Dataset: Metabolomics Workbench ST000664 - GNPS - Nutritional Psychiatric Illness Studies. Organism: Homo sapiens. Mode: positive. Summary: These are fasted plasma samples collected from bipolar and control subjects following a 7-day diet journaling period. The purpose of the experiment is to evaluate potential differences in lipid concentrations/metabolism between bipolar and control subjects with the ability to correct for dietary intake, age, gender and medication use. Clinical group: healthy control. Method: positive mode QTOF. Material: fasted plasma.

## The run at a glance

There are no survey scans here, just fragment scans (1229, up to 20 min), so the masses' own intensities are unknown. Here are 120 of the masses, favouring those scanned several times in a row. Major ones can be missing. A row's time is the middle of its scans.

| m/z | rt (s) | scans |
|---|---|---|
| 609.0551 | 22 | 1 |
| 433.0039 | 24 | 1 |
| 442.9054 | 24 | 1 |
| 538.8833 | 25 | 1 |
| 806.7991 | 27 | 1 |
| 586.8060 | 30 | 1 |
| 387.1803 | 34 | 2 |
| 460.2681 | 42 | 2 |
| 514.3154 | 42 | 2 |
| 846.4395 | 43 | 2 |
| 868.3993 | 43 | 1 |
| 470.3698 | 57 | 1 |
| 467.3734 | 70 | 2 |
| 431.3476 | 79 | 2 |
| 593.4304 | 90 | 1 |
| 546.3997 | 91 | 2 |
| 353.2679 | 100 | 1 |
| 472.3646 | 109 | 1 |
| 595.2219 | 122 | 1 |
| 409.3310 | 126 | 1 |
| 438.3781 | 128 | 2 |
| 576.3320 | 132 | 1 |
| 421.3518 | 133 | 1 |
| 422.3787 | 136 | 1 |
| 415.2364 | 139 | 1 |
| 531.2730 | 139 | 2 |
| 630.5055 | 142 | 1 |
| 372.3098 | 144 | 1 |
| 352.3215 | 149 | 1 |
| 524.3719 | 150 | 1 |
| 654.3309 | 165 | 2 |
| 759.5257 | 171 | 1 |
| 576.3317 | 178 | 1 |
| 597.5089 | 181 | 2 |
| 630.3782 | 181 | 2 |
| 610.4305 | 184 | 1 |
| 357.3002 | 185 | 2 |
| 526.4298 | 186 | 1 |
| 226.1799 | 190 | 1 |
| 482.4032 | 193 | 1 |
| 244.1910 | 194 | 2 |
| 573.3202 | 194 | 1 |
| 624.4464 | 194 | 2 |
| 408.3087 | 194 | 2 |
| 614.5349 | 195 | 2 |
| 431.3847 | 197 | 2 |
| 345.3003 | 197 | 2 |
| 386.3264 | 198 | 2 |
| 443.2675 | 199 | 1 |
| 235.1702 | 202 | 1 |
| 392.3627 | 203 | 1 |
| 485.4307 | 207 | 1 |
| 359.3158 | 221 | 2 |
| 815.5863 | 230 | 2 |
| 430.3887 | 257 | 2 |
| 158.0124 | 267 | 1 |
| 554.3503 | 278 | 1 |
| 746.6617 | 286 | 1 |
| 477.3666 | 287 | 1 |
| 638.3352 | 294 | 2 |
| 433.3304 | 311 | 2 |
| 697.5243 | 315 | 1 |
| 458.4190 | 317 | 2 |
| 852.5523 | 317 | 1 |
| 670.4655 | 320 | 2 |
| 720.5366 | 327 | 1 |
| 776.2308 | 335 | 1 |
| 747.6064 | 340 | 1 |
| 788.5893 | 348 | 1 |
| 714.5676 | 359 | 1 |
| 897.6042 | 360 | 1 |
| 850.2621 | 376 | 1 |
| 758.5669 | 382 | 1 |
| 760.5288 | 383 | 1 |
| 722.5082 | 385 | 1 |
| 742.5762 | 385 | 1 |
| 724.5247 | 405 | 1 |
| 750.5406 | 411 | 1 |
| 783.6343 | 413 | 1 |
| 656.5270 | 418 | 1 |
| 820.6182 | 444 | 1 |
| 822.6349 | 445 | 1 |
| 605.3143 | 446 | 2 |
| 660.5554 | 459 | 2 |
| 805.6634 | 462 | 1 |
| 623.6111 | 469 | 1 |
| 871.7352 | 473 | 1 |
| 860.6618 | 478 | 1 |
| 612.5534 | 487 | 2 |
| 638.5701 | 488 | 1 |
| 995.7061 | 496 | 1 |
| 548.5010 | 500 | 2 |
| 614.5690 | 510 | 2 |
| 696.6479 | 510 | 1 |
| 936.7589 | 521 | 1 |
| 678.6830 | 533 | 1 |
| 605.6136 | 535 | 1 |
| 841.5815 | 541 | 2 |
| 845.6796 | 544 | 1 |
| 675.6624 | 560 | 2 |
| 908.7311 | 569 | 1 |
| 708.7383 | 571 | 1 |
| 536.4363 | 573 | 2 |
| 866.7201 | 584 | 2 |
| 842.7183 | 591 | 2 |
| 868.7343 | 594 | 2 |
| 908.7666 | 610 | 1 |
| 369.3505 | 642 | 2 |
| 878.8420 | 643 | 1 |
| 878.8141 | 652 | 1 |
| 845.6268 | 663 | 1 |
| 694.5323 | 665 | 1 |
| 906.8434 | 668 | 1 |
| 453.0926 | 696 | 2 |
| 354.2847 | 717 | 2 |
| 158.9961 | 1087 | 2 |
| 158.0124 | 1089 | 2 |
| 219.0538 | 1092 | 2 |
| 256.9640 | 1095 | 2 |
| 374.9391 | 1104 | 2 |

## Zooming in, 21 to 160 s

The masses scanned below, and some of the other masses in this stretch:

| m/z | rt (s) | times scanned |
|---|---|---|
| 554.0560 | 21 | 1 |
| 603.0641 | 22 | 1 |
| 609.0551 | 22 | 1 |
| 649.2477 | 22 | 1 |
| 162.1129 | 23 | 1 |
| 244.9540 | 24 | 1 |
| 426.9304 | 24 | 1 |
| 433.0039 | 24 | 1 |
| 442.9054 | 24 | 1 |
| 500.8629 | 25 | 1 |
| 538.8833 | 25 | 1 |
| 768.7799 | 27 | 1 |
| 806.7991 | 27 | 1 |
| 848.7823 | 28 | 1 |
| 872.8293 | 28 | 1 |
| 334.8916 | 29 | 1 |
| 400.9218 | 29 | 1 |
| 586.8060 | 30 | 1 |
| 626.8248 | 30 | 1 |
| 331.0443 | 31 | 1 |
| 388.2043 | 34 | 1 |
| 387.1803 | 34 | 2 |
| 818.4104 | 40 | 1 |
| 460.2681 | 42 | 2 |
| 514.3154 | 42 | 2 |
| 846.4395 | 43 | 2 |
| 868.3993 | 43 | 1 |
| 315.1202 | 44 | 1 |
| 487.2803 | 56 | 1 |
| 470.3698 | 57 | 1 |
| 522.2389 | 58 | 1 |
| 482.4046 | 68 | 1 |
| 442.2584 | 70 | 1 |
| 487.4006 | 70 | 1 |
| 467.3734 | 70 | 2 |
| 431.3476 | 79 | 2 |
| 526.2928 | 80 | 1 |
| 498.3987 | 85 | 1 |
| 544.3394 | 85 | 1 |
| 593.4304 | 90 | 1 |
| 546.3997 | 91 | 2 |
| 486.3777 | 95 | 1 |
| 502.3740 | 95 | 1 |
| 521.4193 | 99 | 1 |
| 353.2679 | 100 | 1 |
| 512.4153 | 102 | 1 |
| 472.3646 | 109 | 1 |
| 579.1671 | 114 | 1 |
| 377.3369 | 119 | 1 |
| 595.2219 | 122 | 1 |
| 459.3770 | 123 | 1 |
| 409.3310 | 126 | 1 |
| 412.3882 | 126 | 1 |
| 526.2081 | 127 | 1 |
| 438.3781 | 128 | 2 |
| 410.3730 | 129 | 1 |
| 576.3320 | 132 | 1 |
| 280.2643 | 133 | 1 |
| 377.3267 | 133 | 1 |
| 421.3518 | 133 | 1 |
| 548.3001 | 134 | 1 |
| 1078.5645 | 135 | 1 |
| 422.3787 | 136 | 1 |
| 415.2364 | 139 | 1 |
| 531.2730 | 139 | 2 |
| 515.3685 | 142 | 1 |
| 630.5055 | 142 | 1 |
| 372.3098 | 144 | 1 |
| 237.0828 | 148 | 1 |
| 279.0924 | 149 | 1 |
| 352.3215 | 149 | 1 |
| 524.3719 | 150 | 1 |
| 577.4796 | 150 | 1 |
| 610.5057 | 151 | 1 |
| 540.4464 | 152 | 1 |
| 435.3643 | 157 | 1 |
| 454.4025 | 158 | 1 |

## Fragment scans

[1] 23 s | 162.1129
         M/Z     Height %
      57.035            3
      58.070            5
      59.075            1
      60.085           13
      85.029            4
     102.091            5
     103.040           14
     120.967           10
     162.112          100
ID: Composition C7H16NO3+; not identified further.

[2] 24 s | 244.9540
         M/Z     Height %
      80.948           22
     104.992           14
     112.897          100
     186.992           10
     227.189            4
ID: Reads as inorganic or metal-containing ion.

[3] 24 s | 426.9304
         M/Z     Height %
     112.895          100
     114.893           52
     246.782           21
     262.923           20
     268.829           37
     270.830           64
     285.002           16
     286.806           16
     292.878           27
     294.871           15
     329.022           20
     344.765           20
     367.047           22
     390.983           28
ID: Reads as inorganic or metal-containing ion.

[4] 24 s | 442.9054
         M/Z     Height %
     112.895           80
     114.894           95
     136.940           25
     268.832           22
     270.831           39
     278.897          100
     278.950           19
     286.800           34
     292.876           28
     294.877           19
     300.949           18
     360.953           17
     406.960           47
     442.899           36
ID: Reads as inorganic or metal-containing ion.

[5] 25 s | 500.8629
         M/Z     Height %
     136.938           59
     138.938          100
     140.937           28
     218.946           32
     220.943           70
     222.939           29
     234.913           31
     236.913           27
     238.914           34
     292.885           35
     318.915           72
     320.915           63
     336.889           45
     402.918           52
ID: Reads as inorganic or metal-containing ion.

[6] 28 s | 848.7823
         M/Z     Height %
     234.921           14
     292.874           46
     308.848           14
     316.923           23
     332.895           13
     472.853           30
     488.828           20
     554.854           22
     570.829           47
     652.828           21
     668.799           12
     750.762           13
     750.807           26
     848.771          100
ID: Neutral losses: H3PO4 to 750.807.

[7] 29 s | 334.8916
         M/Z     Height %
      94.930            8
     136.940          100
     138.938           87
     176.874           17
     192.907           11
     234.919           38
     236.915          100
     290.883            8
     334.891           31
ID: Reads as inorganic or metal-containing ion.

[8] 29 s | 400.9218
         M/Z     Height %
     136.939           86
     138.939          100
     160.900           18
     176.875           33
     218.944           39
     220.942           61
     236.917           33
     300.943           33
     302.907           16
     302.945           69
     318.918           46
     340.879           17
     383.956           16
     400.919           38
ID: Reads as inorganic or metal-containing ion.

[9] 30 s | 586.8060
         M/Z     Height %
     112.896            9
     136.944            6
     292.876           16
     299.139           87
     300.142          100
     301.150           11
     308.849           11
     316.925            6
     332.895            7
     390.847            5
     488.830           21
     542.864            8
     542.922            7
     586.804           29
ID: Reads as inorganic or metal-containing ion.

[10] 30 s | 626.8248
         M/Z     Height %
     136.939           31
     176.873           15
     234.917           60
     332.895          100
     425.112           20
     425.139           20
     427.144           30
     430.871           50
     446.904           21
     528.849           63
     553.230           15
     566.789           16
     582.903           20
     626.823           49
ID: Reads as inorganic or metal-containing ion.

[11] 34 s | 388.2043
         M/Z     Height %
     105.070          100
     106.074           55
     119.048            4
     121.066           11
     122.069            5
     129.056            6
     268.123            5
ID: Small ions: 121.066 C8H9O+, 105.070 C8H9+.

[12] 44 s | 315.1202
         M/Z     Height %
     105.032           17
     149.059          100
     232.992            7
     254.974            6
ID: [M+H]+ of C18H18O5; best candidate, uncertain: Diethylene glycol dibenzoate, O=C(OCCOCCOC(=O)c1ccccc1)c1ccccc1. A better scan would help confirm this.
Peak assignments: 149.059: C9H9O2+
Chance of each structure for C18H18O5 [M+H]+: Diethylene glycol dibenzoate, O=C(OCCOCCOC(=O)c1ccccc1)c1ccccc1 (59%) | not listed (41%)

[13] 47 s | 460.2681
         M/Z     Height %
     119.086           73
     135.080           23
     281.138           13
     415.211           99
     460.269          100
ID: Tentative composition C26H38NO6+.
Peak assignments: 460.269: C26H38NO6+ (precursor) | 415.211: C24H31O6+ (C2H7N lost) | 281.138: C15H21O5+ | 135.080: C9H11O+ | 119.086: C9H11+

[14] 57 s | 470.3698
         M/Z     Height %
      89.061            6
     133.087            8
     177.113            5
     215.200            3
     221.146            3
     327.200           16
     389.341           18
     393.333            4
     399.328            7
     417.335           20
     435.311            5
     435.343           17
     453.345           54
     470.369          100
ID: Tentative composition C23H52NO8+. A better scan would help confirm this.
Peak assignments: 470.369: C23H52NO8+ (precursor) | 453.345: C23H49O8+ (NH3 lost) | 327.200: C14H31O8+ | 215.200: C13H27O2+ | 177.113: C8H17O4+ | 133.087: C6H13O3+ | 89.061: C4H9O2+
Chance of each structure for C23H48O8 [M+NH4]+: CCCCCCCCCOCCOCCOCCOCCOCCOCCOCCO (28%) | not listed (72%)

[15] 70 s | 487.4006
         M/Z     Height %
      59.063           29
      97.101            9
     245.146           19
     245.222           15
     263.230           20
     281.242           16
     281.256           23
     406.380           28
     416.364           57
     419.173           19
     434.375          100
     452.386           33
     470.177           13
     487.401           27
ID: Tentative composition C28H55O6+. A better scan would help confirm this.
Peak assignments: 487.401: C28H55O6+ (precursor) | 434.375: C28H50O3+• | 416.364: C28H48O2+• | 97.101: C7H13+

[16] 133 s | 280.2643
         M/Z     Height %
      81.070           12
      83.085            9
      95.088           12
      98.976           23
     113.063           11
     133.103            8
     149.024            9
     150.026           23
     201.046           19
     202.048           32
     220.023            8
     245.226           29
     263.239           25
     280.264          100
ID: Composition C18H34NO+; not identified further. A better scan would help confirm this.

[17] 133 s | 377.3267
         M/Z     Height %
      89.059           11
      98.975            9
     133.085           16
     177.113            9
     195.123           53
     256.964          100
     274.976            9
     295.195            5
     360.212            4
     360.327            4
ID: Tentative composition C21H45O5+.

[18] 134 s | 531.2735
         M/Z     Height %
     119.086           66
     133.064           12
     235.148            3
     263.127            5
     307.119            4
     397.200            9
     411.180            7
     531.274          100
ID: Tentative composition C33H39O6+. Another ion of the same compound would help confirm this.
Peak assignments: 531.274: C33H39O6+ (precursor) | 411.180: C24H27O6+ | 397.200: C24H29O5+ | 307.119: C16H19O6+ | 263.127: C15H19O4+ | 235.148: C18H19+ | 133.064: C9H9O+ | 119.086: C9H11+

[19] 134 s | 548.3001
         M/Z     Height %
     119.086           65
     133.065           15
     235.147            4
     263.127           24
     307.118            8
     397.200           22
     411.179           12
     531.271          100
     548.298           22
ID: Ion C33H42NO6+, likely [M+NH4]+ of C33H38O6; structure open.
Peak assignments: 548.298: C33H42NO6+ (precursor) | 411.179: C24H27O6+ | 397.200: C24H29O5+ | 307.118: C16H19O6+ | 263.127: C15H19O4+ | 235.147: C18H19+ | 133.065: C9H9O+ | 119.086: C9H11+

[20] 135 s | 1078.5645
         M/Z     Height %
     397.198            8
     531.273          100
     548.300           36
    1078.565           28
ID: Appears at about the same time as scan 19, and the two masses fit one molecule, C33H38O6, as [M+NH4]+ there and [2M+NH4]+ here. So this ion is probably C66H80NO12+.

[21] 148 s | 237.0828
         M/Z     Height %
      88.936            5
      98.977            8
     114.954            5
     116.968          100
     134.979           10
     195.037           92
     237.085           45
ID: Reads as inorganic or metal-containing ion.

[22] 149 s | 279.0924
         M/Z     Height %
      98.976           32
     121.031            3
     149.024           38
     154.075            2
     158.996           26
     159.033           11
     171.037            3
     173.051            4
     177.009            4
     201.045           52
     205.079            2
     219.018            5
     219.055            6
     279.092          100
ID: Triphenylphosphine oxide, O=P(c1ccccc1)(c1ccccc1)c1ccccc1 or a close isomer (C18H15OP, [M+H]+).

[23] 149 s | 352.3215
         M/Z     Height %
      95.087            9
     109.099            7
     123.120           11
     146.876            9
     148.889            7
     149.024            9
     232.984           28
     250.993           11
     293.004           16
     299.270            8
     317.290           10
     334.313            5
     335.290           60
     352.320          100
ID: Composition C22H42NO2+; not identified further. A better scan would help confirm this.

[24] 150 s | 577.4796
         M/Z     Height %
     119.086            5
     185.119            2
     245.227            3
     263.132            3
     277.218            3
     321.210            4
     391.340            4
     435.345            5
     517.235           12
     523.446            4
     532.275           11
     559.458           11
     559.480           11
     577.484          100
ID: Tentative composition C36H65O5+.

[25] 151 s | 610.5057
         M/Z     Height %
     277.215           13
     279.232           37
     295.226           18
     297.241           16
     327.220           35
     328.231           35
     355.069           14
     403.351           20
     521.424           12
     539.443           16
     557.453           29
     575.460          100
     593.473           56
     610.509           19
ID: Tentative composition C36H68NO6+. A better scan would help confirm this.

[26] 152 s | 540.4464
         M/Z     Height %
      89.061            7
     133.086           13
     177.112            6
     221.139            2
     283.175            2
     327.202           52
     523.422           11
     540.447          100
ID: Ion C28H62NO8+, likely [M+NH4]+ of C28H58O8; structure open.
Peak assignments: 540.447: C28H62NO8+ (precursor) | 523.422: C28H59O8+ (NH3 lost) | 327.202: C14H31O8+ | 283.175: C12H27O7+
Chance of each structure for C28H58O8 [M+NH4]+: CCCCCCCCCCCCCCOCCOCCOCCOCCOCCOCCOCCO (26%) | CCCCCCCCCCCCC(C)OCCOCCOCCOCCOCCOCCOCCO (in silico) (6%) | not listed (68%)

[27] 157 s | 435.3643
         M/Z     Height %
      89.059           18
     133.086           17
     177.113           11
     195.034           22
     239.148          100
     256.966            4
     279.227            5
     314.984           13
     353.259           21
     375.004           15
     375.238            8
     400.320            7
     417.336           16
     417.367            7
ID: Composition C24H51O6+; not identified further.

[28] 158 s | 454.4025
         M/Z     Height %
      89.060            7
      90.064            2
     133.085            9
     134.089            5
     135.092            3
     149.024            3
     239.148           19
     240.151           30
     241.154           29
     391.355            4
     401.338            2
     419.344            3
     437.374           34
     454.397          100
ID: Small ions: 135.092 C8H11N2+, 89.060 C4H9O2+. Often a marker: 89.060 (polyethylene glycol unit); isomers are possible.

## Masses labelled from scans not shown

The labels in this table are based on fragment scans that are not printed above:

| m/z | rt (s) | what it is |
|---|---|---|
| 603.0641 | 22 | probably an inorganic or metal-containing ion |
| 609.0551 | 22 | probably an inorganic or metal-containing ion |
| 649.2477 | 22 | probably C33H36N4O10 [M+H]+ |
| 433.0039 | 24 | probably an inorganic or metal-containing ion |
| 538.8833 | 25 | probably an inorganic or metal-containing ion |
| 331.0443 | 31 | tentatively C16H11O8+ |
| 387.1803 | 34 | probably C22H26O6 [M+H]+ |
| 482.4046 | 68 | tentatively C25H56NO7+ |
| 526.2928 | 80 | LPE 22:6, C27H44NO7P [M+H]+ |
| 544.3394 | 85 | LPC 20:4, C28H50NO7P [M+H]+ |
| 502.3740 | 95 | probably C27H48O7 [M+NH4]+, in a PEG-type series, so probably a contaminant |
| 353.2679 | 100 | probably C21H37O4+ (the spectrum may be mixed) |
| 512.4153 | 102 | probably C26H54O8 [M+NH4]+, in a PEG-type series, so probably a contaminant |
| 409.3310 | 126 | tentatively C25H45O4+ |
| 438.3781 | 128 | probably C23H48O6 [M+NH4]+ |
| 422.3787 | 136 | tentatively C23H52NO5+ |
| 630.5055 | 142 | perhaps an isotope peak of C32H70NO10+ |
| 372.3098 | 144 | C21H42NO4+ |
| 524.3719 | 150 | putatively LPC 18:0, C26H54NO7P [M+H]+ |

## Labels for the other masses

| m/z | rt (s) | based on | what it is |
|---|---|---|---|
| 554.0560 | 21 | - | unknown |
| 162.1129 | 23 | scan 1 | probably C7H16NO3+ |
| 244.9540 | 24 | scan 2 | probably an inorganic or metal-containing ion |
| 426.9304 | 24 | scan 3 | probably an inorganic or metal-containing ion |
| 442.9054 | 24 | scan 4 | probably an inorganic or metal-containing ion |
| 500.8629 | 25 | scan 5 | probably an inorganic or metal-containing ion |
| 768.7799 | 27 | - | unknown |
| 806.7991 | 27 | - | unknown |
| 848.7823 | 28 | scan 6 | unknown |
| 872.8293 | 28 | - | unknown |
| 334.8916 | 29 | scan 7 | probably an inorganic or metal-containing ion |
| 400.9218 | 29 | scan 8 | probably an inorganic or metal-containing ion |
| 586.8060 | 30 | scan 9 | probably an inorganic or metal-containing ion |
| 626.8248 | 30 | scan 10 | probably an inorganic or metal-containing ion |
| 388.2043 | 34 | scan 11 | unknown |
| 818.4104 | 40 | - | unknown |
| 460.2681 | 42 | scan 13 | tentatively C26H38NO6+ |
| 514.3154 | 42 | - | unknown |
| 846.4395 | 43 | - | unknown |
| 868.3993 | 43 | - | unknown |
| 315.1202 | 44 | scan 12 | tentatively Diethylene glycol dibenzoate, C18H18O5 [M+H]+, usually a lab contaminant |
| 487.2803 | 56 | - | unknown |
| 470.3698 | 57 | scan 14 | tentatively C23H52NO8+ |
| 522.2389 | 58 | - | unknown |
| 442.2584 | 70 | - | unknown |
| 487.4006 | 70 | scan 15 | tentatively C28H55O6+ |
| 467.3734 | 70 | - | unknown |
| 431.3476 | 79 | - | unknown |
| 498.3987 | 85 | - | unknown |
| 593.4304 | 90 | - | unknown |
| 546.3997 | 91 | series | likely an ethoxylated polymer, one of a series with steps of C2H4O |
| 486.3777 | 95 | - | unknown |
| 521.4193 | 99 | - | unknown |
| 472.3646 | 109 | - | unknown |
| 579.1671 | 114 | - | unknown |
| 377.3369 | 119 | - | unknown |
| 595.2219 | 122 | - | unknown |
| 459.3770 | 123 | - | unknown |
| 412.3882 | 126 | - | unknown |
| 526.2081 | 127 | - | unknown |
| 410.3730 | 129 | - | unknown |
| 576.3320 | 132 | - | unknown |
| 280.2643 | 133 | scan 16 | probably C18H34NO+ |
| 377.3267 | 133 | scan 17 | tentatively C21H45O5+ |
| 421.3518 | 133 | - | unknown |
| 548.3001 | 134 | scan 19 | probably C33H38O6 [M+NH4]+ |
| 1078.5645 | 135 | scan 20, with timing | probably [2M+NH4]+ of the molecule that gives 548.3001 (C33H38O6) |
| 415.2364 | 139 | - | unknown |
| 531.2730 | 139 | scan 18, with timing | probably [M+H]+ of the molecule that gives 548.3001 (C33H38O6) |
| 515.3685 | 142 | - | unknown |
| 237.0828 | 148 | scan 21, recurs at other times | probably an inorganic or metal-containing ion (perhaps background, or a peak's tail) |
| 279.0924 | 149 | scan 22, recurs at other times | likely Triphenylphosphine oxide or an isomer, C18H15OP [M+H]+, usually a lab contaminant (perhaps background, or a peak's tail) |
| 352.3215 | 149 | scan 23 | probably C22H42NO2+ |
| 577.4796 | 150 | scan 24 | tentatively C36H65O5+ |
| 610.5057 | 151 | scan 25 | tentatively C36H68NO6+ |
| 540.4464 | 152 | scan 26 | probably C28H58O8 [M+NH4]+, in a PEG-type series, so probably a contaminant |
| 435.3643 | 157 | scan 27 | probably C24H51O6+ |
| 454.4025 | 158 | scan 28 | unknown |

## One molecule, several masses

- At 134 s, 3 masses probably come from one molecule, C33H38O6: 548.3001 [M+NH4]+, 531.2730 [M+H]+ and 1078.5645 [2M+NH4]+.